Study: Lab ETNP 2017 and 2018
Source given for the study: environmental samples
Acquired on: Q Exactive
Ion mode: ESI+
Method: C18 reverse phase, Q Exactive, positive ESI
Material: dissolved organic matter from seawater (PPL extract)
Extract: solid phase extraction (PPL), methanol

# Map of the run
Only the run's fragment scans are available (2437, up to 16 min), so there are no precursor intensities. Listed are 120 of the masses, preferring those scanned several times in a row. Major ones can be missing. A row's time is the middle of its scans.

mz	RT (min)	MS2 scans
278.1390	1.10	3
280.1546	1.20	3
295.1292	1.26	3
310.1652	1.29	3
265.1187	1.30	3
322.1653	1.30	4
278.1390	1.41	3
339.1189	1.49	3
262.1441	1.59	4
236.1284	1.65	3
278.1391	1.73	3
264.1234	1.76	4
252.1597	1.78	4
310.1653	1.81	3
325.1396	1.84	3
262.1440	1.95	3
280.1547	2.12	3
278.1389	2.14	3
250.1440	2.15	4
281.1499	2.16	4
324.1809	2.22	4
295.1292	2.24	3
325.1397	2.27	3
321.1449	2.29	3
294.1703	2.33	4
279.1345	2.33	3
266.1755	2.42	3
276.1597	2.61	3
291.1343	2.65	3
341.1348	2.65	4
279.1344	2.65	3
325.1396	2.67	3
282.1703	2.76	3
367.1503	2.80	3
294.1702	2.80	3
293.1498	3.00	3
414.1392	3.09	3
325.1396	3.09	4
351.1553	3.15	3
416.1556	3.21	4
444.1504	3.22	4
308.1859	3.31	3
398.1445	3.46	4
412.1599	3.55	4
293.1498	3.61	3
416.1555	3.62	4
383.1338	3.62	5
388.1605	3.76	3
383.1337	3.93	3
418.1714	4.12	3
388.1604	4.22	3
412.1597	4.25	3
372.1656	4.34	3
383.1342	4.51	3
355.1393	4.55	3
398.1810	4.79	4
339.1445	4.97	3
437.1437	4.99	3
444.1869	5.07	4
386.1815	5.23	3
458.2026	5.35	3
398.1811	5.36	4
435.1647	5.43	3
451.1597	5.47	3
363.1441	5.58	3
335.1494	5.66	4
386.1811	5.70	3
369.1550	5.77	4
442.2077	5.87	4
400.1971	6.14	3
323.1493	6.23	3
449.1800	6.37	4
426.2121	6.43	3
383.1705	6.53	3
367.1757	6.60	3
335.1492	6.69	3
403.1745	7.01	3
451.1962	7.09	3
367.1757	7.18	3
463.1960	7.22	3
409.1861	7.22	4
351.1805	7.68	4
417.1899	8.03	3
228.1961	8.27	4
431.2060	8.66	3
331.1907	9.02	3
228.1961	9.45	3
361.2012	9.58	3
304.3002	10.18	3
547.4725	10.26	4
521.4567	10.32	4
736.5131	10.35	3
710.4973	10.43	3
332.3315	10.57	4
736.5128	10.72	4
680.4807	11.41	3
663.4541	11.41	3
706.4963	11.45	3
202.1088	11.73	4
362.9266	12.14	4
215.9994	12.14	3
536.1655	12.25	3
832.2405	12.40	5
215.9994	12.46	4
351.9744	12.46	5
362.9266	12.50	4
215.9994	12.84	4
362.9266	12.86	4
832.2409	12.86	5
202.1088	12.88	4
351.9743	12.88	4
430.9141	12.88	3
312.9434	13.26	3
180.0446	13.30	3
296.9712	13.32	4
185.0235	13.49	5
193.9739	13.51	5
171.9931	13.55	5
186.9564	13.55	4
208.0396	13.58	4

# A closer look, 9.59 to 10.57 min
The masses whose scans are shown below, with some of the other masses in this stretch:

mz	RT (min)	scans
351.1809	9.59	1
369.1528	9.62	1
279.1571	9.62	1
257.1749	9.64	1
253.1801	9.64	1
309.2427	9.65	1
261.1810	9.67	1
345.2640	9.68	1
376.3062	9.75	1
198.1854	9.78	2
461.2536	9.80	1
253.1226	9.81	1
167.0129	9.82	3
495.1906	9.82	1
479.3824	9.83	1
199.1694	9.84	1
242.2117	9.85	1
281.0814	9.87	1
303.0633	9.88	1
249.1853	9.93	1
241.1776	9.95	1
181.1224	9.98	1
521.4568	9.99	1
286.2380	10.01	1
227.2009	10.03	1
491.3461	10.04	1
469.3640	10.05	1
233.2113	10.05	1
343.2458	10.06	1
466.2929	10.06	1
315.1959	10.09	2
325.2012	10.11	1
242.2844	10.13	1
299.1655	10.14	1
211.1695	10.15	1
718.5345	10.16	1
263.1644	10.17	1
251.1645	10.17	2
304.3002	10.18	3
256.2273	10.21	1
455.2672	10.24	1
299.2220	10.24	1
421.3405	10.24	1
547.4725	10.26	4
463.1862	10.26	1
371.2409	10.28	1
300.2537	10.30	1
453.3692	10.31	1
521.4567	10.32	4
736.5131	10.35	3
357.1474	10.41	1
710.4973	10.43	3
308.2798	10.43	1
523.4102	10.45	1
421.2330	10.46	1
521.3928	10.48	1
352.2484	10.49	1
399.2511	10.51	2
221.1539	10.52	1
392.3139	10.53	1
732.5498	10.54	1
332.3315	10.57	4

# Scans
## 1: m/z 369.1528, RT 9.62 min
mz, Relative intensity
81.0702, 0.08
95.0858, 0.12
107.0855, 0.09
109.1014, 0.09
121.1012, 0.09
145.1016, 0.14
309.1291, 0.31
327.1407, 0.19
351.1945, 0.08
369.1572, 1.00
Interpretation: Low-mass fragments fit 145.1016 C11H13+, 121.1012 C9H13+, 109.1014 C8H13+, 107.0855 C8H11+, 95.0858 C7H11+, 81.0702 C6H9+.

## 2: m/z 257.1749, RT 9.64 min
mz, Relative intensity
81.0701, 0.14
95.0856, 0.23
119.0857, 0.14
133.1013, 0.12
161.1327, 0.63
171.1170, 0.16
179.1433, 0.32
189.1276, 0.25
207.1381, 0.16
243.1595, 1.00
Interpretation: Tentatively the lipid FA 13:2;O2 methyl ester (C14H24O4, [M+H]+). Estimated probability 0.56.
Peak formulas, by exact mass:
- 243.1595 C13H23O4+ (loss of CH2)
- 207.1381 C13H19O2+
- 189.1276 C13H17O+
- 179.1433 C12H19O+ (loss of C2H6O3)
- 171.1170 C13H15+
- 161.1327 C12H17+
- 133.1013 C10H13+
- 119.0857 C9H11+
- 95.0856 C7H11+
- 81.0701 C6H9+

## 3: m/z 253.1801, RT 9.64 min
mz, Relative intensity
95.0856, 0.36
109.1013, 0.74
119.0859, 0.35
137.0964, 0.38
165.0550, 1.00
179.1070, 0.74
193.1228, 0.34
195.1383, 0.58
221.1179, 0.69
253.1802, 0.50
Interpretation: The ion is C15H25O3+. Estimated probability 1.00.
Peak formulas, by exact mass:
- 253.1802 precursor
- 195.1383 C12H19O2+ (loss of C3H6O)
- 193.1228 C12H17O2+ (loss of C3H8O)
- 179.1070 C11H15O2+ (loss of C4H10O)
- 137.0964 C9H13O+
- 119.0859 C9H11+
- 109.1013 C8H13+
- 95.0856 C7H11+

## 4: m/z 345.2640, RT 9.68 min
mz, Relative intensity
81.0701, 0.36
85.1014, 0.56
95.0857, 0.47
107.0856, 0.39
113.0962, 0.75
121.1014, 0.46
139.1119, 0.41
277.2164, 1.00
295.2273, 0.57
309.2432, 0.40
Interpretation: Tentatively the lipid FA 18:1;O3 methyl ester (C19H36O5, [M+H]+). Estimated probability 0.53.
Peak formulas, by exact mass:
- 309.2432 C19H33O3+ (loss of 2 H2O)
- 295.2273 C18H31O3+
- 277.2164 C18H29O2+
- 139.1119 C9H15O+
- 121.1014 C9H13+
- 113.0962 C7H13O+
- 107.0856 C8H11+
- 95.0857 C7H11+
- 85.1014 C6H13+
- 81.0701 C6H9+

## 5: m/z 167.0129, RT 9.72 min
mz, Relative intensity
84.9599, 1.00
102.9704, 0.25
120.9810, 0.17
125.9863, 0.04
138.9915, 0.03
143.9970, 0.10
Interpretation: Likely inorganic or metal-containing ion. Estimated probability 0.80.

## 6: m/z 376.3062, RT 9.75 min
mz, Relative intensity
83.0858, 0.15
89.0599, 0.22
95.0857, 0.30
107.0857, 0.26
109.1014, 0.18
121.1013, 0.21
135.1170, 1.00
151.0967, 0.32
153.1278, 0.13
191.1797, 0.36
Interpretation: C20H42NO5+; most likely C20H38O5 as [M+NH4]+. No structure assigned. Estimated probability 0.89.
Peak formulas, by exact mass:
- 191.1797 C14H23+
- 153.1278 C10H17O+
- 151.0967 C6H15O4+
- 135.1170 C10H15+
- 121.1013 C9H13+
- 109.1014 C8H13+
- 107.0857 C8H11+
- 95.0857 C7H11+
- 83.0858 C6H11+

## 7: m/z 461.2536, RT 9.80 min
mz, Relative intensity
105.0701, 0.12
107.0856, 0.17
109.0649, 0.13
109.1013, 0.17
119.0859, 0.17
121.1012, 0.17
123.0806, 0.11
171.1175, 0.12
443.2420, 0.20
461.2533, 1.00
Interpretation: The ion is C26H37O7+. Estimated probability 0.99.
Peak formulas, by exact mass:
- 461.2533 precursor
- 171.1175 C13H15+
- 123.0806 C8H11O+
- 121.1012 C9H13+
- 119.0859 C9H11+
- 109.1013 C8H13+
- 109.0649 C7H9O+
- 107.0856 C8H11+
- 105.0701 C8H9+

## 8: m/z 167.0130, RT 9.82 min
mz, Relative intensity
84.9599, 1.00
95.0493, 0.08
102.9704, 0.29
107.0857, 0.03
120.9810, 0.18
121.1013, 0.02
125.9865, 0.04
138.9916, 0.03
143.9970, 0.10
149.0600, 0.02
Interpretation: Likely inorganic or metal-containing ion. Estimated probability 0.80.

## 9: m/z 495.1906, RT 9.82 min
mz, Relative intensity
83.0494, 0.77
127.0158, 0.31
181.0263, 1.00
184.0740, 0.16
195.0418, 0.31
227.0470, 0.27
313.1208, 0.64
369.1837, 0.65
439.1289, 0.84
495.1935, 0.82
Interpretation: Candidate ion formulas, none certain: C21H37O9P2+ 0.60. If right, neutral C21H36O9P2, [M+H]+. Assuming C21H37O9P2+: assigned product ions: 439.1289 C17H29O9P2+, 369.1837 C19H30O5P+, 313.1208 C15H22O5P+, 227.0470 C10H12O4P+, 195.0418 C6H12O5P+, 181.0263 C5H10O5P+, 127.0158 C2H8O4P+, 83.0494 C5H7O+. Losses from the precursor: C4H8 to 439.1289.

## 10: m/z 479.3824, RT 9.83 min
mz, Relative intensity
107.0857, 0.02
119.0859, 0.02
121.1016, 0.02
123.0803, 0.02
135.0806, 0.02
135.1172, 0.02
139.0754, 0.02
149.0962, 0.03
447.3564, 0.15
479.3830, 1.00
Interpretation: Losses from the precursor: CH4O to 447.3564. Low-mass fragments fit 149.0962 C10H13O+, 135.1172 C10H15+, 135.0806 C9H11O+, 123.0803 C8H11O+, 121.1016 C9H13+, 119.0859 C9H11+, 107.0857 C8H11+.

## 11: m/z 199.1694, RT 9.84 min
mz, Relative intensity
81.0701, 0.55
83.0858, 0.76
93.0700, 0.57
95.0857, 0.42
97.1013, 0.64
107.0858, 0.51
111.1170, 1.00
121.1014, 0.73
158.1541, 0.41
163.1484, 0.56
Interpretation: C12H23O2+; most likely C12H22O2 as [M+H]+. No structure assigned. Estimated probability 0.73.
Peak formulas, by exact mass:
- 163.1484 C12H19+ (loss of 2 H2O)
- 121.1014 C9H13+
- 111.1170 C8H15+ (loss of C4H8O2)
- 107.0858 C8H11+
- 97.1013 C7H13+
- 95.0857 C7H11+
- 93.0700 C7H9+
- 83.0858 C6H11+
- 81.0701 C6H9+

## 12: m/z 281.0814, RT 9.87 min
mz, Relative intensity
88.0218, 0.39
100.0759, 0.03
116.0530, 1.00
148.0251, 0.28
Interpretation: [M+H]+ of C10H20N2OS3, probably S-(diethylcarbamothioylsulfanyl) N,N-diethylcarbamothioate, CCN(CC)C(=O)SSC(=S)N(CC)CC. Estimated probability 0.73.
Peak formulas, by exact mass:
- 148.0251 C5H10NS2+
- 116.0530 C5H10NS+
- 88.0218 C3H6NS+
Candidates for C10H20N2OS3 [M+H]+, with the chance of each:
- 0.73 S-(diethylcarbamothioylsulfanyl) N,N-diethylcarbamothioate, CCN(CC)C(=O)SSC(=S)N(CC)CC
- 0.27 other

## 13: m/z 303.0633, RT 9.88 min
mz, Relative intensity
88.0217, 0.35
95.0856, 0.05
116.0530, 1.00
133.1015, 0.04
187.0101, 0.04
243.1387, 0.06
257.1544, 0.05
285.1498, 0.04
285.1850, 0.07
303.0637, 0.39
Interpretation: Elutes with scan 12, and together they fit one molecule, C10H20N2OS3, as [M+H]+ there and [M+Na]+ here. Tentatively S-(diethylcarbamothioylsulfanyl) N,N-diethylcarbamothioate, CCN(CC)C(=O)SSC(=S)N(CC)CC (C10H20N2OS3, [M+Na]+). Another ion of the same compound would help confirm this. Estimated probability 0.68.
Peak formulas, by exact mass:
- 303.0637 precursor
- 116.0530 C5H10NS+
- 95.0856 C7H11+
- 88.0217 C3H6NS+

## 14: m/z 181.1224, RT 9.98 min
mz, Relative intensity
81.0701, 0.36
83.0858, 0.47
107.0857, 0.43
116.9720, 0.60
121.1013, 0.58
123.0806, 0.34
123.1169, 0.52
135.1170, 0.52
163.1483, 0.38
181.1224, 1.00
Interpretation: C11H17O2+; most likely C11H16O2 as [M+H]+. No structure assigned. Estimated probability 0.74.
Peak formulas, by exact mass:
- 181.1224 precursor
- 135.1170 C10H15+ (loss of CH2O2)
- 123.1169 C9H15+ (loss of C2H2O2)
- 123.0806 C8H11O+ (loss of C3H6O)
- 121.1013 C9H13+ (loss of C2H4O2)
- 107.0857 C8H11+ (loss of C3H6O2)
- 83.0858 C6H11+ (loss of C5H6O2)
- 81.0701 C6H9+

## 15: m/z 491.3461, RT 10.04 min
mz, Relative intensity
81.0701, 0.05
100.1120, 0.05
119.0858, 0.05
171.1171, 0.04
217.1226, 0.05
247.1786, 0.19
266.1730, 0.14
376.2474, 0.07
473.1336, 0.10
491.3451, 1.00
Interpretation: Ion formula probably C26H48N2NaO5+. Estimated probability 0.54.
Peak formulas, by exact mass:
- 491.3451 precursor
- 376.2474 C20H35NNaO4+
- 266.1730 C13H25NNaO3+
- 247.1786 C13H24N2NaO+
- 217.1226 C14H17O2+
- 171.1171 C13H15+
- 119.0858 C9H11+
- 100.1120 C6H14N+
- 81.0701 C6H9+

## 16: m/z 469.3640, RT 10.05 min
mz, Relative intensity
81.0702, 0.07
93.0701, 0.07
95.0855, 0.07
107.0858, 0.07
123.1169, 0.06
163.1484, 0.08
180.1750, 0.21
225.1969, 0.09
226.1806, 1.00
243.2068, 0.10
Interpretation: C26H49N2O5+; most likely C26H48N2O5 as [M+H]+. No structure assigned. Estimated probability 0.89.
Peak formulas, by exact mass:
- 243.2068 C13H27N2O2+
- 226.1806 C13H24NO2+
- 225.1969 C13H25N2O+
- 180.1750 C12H22N+
- 163.1484 C12H19+
- 123.1169 C9H15+
- 107.0858 C8H11+
- 95.0855 C7H11+
- 93.0701 C7H9+
- 81.0702 C6H9+
Candidates for C26H48N2O5 [M+H]+, with the chance of each:
- 0.13 NC(=O)CCCCCCCCCCCC(=O)NC(=O)CCCCCCCCCCCC(=O)O (in silico)
- 0.87 other

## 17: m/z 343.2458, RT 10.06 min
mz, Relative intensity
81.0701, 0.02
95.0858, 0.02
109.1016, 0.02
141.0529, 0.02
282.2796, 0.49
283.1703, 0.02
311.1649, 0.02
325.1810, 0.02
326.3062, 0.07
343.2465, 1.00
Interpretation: The ion is C17H36NaO5+. Another ion of the same compound would help confirm this.

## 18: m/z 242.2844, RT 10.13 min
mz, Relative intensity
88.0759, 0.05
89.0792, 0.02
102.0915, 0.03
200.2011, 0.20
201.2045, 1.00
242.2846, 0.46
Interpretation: The ion is C16H36N+. Some main peaks are unassigned, so the spectrum may be mixed.

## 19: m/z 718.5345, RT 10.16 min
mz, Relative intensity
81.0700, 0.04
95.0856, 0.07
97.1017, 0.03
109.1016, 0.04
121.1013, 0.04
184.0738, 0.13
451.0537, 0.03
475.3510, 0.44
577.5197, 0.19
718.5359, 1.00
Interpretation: Low-mass fragments fit 121.1013 C9H13+, 109.1016 C8H13+, 97.1017 C7H13+, 95.0856 C7H11+, 81.0700 C6H9+.

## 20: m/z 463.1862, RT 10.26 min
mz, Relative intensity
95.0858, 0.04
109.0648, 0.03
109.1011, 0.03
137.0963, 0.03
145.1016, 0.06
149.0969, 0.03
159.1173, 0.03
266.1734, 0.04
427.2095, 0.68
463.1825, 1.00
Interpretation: Losses from the precursor: HCl to 427.2095. Low-mass fragments fit 159.1173 C12H15+, 145.1016 C11H13+, 95.0858 C7H11+.

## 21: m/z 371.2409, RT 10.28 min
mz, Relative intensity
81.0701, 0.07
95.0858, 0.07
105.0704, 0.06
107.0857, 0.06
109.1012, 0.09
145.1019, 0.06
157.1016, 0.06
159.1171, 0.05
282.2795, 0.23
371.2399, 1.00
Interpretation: Ion formula probably C18H36NaO6+. Another ion of the same compound would help confirm this. Estimated probability 0.86.
Peak formulas, by exact mass:
- 371.2399 precursor
- 159.1171 C12H15+
- 157.1016 C12H13+
- 145.1019 C11H13+
- 109.1012 C8H13+
- 107.0857 C8H11+
- 105.0704 C8H9+
- 95.0858 C7H11+
- 81.0701 C6H9+

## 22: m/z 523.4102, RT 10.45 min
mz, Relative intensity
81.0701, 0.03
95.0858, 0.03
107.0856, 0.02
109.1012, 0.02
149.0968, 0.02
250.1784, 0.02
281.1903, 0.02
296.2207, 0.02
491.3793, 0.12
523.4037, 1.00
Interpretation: Low-mass fragments fit 149.0968 C10H13O+, 109.1012 C8H13+, 107.0856 C8H11+, 95.0858 C7H11+, 81.0701 C6H9+.

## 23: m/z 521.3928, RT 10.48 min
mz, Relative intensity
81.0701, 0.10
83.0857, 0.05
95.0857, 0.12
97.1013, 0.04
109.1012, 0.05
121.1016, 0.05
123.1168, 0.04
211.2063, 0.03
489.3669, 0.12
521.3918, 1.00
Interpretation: Losses from the precursor: CH4O to 489.3669. Low-mass fragments fit 123.1168 C9H15+, 121.1016 C9H13+, 109.1012 C8H13+, 97.1013 C7H13+, 95.0857 C7H11+, 83.0857 C6H11+, 81.0701 C6H9+.

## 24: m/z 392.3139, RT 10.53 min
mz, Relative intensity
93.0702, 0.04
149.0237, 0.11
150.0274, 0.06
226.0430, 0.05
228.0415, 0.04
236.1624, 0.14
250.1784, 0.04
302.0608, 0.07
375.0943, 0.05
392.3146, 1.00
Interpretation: The ion is C22H43NNaO3+. Another ion of the same compound would help confirm this.

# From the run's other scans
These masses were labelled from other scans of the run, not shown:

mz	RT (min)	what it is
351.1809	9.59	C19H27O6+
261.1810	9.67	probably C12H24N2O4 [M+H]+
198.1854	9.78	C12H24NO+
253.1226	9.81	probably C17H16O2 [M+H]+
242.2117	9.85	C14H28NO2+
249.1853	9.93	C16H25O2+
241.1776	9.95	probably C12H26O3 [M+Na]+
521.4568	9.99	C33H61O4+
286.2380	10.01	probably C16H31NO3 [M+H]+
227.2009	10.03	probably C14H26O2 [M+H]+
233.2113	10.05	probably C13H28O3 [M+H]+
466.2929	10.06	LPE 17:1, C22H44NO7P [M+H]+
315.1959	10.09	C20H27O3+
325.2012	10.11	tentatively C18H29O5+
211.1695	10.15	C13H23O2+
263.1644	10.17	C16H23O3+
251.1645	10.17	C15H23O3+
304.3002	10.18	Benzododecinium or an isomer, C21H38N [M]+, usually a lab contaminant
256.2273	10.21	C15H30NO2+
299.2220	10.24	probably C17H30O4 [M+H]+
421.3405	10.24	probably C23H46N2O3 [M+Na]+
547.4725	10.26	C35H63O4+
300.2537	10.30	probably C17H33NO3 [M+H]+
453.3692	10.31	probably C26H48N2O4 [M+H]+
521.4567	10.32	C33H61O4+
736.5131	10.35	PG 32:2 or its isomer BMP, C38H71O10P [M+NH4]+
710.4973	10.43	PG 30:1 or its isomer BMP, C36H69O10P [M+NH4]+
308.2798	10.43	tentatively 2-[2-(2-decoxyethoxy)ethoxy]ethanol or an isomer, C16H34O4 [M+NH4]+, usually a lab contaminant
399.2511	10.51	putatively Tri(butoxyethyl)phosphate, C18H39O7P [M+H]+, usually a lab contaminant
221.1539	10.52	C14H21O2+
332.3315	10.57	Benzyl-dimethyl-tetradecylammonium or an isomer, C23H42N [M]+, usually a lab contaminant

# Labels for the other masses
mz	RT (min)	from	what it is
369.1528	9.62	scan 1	unknown
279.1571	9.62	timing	probably [M+Na]+ of the molecule that gives 257.1749 (tentatively FA 13:2;O2 methyl ester)
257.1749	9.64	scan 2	tentatively FA 13:2;O2 methyl ester, C14H24O4 [M+H]+
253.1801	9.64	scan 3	C15H25O3+
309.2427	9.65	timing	probably [M+H-2H2O]+ of the molecule that gives 345.2640 (tentatively FA 18:1;O3 methyl ester)
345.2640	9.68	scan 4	tentatively FA 18:1;O3 methyl ester, C19H36O5 [M+H]+
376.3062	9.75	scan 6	probably C20H38O5 [M+NH4]+
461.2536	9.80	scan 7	C26H37O7+
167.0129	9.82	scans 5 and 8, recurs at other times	probably an inorganic or metal-containing ion (perhaps background, or a peak's tail)
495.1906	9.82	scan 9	unknown
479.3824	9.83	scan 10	unknown
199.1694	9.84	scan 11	probably C12H22O2 [M+H]+
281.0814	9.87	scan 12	likely S-(diethylcarbamothioylsulfanyl) N,N-diethylcarbamothioate, C10H20N2OS3 [M+H]+, usually a lab contaminant
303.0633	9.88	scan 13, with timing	probably [M+Na]+ of the molecule that gives 281.0814 (C10H20N2OS3), usually a lab contaminant
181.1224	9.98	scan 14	probably C11H16O2 [M+H]+
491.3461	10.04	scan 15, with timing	probably [M+Na]+ of the molecule that gives 469.3640 (C26H48N2O5)
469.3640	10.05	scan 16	probably C26H48N2O5 [M+H]+
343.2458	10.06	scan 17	probably C17H36NaO5+
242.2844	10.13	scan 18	probably C16H36N+ (the spectrum may be mixed)
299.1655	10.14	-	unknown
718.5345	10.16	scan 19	unknown
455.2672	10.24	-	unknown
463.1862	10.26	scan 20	unknown
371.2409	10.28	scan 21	tentatively C18H36NaO6+
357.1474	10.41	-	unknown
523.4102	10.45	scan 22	unknown
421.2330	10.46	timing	probably [M+Na]+ of the molecule that gives 399.2511 (putatively Tri(butoxyethyl)phosphate), usually a lab contaminant
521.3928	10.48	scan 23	unknown
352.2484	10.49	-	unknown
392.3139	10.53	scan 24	probably C22H43NNaO3+
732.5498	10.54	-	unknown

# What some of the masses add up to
- At 9.64 min, 2 masses probably come from one molecule, tentatively FA 13:2;O2 methyl ester (C14H24O4): 257.1749 [M+H]+ and 279.1571 [M+Na]+.
- At 9.68 min, 2 masses probably come from one molecule, tentatively FA 18:1;O3 methyl ester (C19H36O5): 345.2640 [M+H]+ and 309.2427 [M+H-2H2O]+.
- At 9.87 min, 2 masses probably come from one molecule, likely S-(diethylcarbamothioylsulfanyl) N,N-diethylcarbamothioate (C10H20N2OS3), usually a lab contaminant: 281.0814 [M+H]+ and 303.0633 [M+Na]+.
- At 10.05 min, 2 masses probably come from one molecule, C26H48N2O5: 469.3640 [M+H]+ and 491.3461 [M+Na]+.
- At 10.51 min, 2 masses probably come from one molecule, putatively Tri(butoxyethyl)phosphate (C18H39O7P), usually a lab contaminant: 399.2511 [M+H]+ and 421.2330 [M+Na]+.